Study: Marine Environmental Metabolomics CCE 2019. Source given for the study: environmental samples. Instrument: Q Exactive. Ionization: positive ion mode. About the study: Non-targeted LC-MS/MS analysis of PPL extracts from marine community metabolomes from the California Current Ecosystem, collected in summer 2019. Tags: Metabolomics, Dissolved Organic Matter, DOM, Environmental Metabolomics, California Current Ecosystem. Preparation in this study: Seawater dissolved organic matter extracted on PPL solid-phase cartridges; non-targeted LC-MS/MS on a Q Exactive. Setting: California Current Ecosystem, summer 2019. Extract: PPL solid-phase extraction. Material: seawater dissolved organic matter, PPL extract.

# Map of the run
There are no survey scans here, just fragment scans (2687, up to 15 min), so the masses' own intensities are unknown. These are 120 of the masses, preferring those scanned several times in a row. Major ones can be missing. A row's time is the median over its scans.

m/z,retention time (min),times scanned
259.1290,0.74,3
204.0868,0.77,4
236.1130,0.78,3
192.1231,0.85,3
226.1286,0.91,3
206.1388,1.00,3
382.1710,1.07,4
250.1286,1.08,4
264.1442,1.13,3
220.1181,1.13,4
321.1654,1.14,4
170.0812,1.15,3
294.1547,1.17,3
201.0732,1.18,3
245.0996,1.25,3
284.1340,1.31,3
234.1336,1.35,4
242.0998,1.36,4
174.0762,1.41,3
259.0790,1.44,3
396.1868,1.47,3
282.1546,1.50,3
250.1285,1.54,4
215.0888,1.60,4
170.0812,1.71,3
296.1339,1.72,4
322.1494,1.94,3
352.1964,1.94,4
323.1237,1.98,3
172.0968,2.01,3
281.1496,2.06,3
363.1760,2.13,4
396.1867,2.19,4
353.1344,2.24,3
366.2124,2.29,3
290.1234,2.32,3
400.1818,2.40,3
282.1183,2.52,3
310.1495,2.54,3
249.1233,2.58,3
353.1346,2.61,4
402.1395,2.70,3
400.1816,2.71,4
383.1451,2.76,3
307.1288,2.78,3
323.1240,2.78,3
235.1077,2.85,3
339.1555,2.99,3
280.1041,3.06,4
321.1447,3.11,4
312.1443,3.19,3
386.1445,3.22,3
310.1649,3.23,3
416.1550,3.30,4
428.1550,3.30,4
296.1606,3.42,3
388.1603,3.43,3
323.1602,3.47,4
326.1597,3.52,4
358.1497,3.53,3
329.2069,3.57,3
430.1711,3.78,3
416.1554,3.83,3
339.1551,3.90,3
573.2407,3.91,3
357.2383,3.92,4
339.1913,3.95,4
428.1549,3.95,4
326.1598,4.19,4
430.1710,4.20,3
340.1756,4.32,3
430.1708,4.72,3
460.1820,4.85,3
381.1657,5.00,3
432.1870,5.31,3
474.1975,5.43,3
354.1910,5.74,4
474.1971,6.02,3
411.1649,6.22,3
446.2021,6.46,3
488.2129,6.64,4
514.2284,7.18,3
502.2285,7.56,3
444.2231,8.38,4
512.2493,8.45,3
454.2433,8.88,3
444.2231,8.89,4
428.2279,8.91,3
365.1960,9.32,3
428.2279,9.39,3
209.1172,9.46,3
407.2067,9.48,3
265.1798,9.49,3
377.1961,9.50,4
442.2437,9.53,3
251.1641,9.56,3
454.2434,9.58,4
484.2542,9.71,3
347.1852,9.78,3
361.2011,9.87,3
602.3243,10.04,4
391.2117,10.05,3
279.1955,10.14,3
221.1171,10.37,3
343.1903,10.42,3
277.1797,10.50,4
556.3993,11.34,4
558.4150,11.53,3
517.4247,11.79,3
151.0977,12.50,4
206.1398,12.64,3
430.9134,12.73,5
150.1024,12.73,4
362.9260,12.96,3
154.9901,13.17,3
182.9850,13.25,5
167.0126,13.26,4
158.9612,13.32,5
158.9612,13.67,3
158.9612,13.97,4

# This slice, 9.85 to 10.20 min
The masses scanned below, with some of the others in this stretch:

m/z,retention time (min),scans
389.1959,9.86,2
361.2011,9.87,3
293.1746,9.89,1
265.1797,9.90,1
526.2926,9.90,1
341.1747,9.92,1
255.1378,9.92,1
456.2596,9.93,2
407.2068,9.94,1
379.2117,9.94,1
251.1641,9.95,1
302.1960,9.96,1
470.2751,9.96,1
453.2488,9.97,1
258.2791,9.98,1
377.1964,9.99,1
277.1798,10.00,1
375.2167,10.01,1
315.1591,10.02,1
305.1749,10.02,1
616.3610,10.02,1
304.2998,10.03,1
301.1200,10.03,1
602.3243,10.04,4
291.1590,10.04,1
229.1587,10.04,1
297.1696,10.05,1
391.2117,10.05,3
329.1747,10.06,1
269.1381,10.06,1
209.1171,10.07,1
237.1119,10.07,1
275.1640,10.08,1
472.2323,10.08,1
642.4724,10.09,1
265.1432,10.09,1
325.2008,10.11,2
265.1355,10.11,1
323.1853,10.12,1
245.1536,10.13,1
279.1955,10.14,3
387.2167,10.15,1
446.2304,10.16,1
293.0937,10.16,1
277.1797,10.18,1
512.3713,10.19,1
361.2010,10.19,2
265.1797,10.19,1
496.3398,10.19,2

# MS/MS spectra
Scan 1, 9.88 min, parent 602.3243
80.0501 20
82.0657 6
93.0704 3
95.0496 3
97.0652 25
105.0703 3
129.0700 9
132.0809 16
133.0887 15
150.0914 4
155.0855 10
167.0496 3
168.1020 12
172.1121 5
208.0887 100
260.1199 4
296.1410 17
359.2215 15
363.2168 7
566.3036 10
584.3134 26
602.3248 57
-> Low-mass fragments fit 155.0855 C12H11+, 132.0809 C9H10N+, 129.0700 C10H9+, 97.0652 C6H9O+, 80.0501 C5H6N+. Tentative formulas, best first: C33H49NO7P+, score 0.84. The first would be C33H48NO7P as [M+H]+. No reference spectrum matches.

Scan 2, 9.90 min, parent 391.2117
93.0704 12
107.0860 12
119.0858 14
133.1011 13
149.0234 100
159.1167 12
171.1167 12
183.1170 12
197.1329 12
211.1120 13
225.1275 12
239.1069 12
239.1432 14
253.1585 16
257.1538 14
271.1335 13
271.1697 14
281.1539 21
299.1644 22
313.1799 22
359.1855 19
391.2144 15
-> Likely formula C22H30O6 ([M+H]+, ion C22H31O6+).

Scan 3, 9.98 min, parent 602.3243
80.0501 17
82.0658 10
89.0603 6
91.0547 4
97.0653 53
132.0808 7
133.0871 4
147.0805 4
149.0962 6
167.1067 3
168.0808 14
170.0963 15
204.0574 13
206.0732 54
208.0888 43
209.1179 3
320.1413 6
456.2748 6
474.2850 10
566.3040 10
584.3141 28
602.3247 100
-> Precursor loses H2O to 584.3141, 2 H2O to 566.3040. Low-mass fragments fit 170.0963 C12H12N+, 132.0808 C9H10N+, 97.0653 C6H9O+, 82.0658 C5H8N+, 80.0501 C5H6N+. Tentative formulas, best first: C33H49NO7P+, score 0.87. The first would be C33H48NO7P as [M+H]+. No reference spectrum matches.

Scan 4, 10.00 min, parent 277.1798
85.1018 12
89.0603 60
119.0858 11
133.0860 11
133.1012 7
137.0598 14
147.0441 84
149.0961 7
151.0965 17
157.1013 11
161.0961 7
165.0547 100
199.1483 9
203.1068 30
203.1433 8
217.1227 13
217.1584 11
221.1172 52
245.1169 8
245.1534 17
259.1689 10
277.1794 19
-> Precursor loses CH4O to 245.1534, C4H8 to 221.1172, C2H4O2 to 217.1584. Tentatively 3,5-Di-tert-butyl-4-hydroxycinnamic acid, (E)-, CC(C)(C)c1cc(C=CC(=O)O)cc(C(C)(C)C)c1O or a related isomer (C17H24O3, [M+H]+).
Candidates for C17H24O3 [M+H]+, with the chance of each: 3,5-Di-tert-butyl-4-hydroxycinnamic acid, (E)-, CC(C)(C)c1cc(C=CC(=O)O)cc(C(C)(C)C)c1O (0.17) | none of these (0.83)

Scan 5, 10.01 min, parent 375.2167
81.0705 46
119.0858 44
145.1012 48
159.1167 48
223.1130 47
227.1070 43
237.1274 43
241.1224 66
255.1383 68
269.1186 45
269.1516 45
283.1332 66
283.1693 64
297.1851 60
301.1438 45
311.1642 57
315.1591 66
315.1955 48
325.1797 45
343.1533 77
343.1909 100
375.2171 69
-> The ion is C22H31O5+.

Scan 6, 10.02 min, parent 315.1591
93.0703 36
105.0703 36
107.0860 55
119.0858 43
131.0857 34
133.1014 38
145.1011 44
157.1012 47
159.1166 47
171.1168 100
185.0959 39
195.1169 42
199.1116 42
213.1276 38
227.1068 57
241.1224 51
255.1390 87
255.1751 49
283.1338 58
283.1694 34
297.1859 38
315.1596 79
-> The ion is C19H23O4+.

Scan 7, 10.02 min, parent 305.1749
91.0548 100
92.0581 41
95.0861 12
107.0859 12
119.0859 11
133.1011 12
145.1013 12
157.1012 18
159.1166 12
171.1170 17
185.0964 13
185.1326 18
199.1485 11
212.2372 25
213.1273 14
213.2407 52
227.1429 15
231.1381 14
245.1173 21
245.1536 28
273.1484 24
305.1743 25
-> The ion is C18H25O4+.

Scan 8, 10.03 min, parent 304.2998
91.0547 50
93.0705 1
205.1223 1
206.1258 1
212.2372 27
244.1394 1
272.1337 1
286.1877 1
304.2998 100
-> The ion is C21H38N+. Likely class: Benzene and substituted derivatives.

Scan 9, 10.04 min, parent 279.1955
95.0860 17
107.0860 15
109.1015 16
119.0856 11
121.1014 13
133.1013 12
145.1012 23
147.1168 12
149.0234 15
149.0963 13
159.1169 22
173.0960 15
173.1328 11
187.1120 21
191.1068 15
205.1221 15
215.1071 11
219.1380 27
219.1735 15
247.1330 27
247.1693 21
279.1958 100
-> Precursor loses CH4O to 247.1693. The ion is C17H27O3+.

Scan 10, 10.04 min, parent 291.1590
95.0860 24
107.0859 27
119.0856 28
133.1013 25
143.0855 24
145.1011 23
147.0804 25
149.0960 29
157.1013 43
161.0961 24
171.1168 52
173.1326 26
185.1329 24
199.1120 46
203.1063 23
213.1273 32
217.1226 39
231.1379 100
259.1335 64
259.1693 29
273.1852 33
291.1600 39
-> The ion is C17H23O4+.

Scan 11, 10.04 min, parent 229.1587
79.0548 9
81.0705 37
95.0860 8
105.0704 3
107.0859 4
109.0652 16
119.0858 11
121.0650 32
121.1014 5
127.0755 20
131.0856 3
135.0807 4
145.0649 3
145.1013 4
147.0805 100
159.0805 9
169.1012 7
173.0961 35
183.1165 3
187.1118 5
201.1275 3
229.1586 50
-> The ion is C16H21O+.

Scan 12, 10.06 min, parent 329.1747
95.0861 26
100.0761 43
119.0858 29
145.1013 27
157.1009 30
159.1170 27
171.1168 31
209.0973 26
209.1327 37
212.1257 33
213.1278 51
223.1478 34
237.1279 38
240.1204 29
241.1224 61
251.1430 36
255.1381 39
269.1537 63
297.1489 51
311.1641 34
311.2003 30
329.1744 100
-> The ion is C20H25O4+.

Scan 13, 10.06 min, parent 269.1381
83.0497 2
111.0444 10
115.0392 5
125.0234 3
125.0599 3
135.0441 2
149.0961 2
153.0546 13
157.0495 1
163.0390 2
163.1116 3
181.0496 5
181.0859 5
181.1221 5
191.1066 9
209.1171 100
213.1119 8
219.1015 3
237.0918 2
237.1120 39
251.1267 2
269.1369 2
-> The ion is C14H21O5+.

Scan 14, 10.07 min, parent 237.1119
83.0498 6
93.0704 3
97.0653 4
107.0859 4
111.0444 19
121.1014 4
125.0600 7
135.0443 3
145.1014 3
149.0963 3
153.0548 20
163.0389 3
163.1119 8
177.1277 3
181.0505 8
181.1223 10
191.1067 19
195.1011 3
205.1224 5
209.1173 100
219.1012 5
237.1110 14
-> The ion is C13H17O4+.

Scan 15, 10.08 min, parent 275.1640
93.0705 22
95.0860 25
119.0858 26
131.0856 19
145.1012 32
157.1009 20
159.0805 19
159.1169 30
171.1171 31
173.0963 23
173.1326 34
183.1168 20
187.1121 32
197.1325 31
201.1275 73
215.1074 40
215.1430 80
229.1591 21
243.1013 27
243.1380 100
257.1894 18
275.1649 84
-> The ion is C17H23O3+.

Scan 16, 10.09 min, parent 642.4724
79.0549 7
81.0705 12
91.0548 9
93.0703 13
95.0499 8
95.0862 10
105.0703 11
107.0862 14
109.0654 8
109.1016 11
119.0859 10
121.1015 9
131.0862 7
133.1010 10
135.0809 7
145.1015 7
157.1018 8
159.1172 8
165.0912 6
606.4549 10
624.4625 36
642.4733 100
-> The ion is C39H64NO6+.

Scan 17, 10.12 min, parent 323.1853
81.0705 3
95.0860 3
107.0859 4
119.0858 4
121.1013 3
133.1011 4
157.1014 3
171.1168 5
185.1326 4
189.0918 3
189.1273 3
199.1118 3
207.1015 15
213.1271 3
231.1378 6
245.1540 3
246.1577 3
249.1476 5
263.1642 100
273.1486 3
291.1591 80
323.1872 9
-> Likely formula C18H26O5 ([M+H]+, ion C18H27O5+).

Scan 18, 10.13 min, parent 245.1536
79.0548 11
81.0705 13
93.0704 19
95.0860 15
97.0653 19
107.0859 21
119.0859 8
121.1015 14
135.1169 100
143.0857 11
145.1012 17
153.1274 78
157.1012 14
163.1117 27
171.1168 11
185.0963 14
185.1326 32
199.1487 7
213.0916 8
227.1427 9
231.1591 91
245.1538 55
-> The ion is C16H21O2+.

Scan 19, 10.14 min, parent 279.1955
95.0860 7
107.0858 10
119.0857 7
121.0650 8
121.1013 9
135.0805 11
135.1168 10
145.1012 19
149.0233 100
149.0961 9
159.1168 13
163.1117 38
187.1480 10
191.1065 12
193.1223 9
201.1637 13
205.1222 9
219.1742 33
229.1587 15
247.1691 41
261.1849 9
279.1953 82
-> Precursor loses CH4O to 247.1691, C2H4O2 to 219.1742. The ion is C17H27O3+.

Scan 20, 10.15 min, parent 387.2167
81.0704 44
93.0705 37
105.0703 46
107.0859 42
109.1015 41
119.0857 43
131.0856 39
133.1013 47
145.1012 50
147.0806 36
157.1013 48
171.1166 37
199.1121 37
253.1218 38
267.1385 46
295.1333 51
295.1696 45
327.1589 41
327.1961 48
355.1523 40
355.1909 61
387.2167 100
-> The ion is C23H31O5+.

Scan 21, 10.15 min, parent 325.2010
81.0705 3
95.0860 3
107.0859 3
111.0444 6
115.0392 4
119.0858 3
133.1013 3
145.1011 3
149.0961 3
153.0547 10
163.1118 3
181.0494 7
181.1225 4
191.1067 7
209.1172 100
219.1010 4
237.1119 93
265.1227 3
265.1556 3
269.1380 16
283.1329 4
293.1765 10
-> Likely formula C18H28O5 ([M+H]+, ion C18H29O5+).

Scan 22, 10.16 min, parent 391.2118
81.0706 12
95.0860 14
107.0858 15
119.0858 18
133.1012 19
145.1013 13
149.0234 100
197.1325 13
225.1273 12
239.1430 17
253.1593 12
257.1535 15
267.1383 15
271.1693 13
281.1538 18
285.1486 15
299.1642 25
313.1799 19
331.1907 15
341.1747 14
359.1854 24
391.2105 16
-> Precursor loses C2H4O2 to 331.1907. Likely formula C22H30O6 ([M+H]+, ion C22H31O6+).

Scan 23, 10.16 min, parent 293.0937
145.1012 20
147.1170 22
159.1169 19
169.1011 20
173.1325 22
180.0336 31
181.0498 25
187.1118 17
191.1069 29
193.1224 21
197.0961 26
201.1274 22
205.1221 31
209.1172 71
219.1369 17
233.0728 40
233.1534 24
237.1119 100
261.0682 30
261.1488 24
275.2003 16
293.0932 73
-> Precursor loses CH4O to 261.0682, C2H4O2 to 233.0728. Low-mass fragments fit 173.1325 C13H17+, 169.1011 C13H13+, 159.1169 C12H15+, 147.1170 C11H15+, 145.1012 C11H13+. Tentative formulas, best first: C15H18O4P+, score 0.09. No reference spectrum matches.

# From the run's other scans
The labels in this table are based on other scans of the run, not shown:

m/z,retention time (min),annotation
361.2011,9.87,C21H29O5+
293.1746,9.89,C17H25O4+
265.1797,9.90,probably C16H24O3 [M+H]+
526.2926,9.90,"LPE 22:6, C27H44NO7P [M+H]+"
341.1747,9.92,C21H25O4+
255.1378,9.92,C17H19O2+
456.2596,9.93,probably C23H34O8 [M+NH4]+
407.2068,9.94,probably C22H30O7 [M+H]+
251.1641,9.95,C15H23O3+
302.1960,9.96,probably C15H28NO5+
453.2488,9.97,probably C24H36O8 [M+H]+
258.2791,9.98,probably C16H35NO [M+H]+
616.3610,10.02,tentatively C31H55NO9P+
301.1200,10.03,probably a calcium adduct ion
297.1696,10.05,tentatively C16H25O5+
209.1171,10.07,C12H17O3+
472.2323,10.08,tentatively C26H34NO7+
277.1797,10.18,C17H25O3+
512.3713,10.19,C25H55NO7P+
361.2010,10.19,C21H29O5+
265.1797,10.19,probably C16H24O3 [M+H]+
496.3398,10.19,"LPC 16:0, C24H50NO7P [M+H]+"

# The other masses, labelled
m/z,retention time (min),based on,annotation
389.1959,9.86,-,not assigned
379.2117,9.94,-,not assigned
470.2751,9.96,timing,probably [M+NH4]+ of the molecule that gives 453.2488 (C24H36O8)
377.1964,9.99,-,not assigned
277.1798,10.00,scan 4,"tentatively 3,5-Di-tert-butyl-4-hydroxycinnamic acid, (E)- or an isomer, C17H24O3 [M+H]+, usually a lab contaminant"
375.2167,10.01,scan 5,C22H31O5+
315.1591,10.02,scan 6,C19H23O4+
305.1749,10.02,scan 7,C18H25O4+
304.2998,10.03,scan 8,C21H38N+
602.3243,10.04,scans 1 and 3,not assigned
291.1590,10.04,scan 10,C17H23O4+
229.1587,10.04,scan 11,C16H21O+
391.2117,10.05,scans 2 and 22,probably C22H30O6 [M+H]+
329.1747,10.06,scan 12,C20H25O4+
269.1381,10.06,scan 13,C14H21O5+
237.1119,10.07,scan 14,C13H17O4+
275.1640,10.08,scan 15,C17H23O3+
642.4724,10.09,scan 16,C39H64NO6+
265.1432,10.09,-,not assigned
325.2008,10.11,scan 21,probably C18H28O5 [M+H]+
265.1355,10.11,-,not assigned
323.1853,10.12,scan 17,probably C18H26O5 [M+H]+
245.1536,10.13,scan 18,C16H21O2+
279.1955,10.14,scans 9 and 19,C17H27O3+
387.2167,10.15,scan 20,C23H31O5+
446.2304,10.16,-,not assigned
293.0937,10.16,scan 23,not assigned

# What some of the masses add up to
- At 9.97 min, 2 masses probably come from one molecule, C24H36O8: 453.2488 [M+H]+ and 470.2751 [M+NH4]+.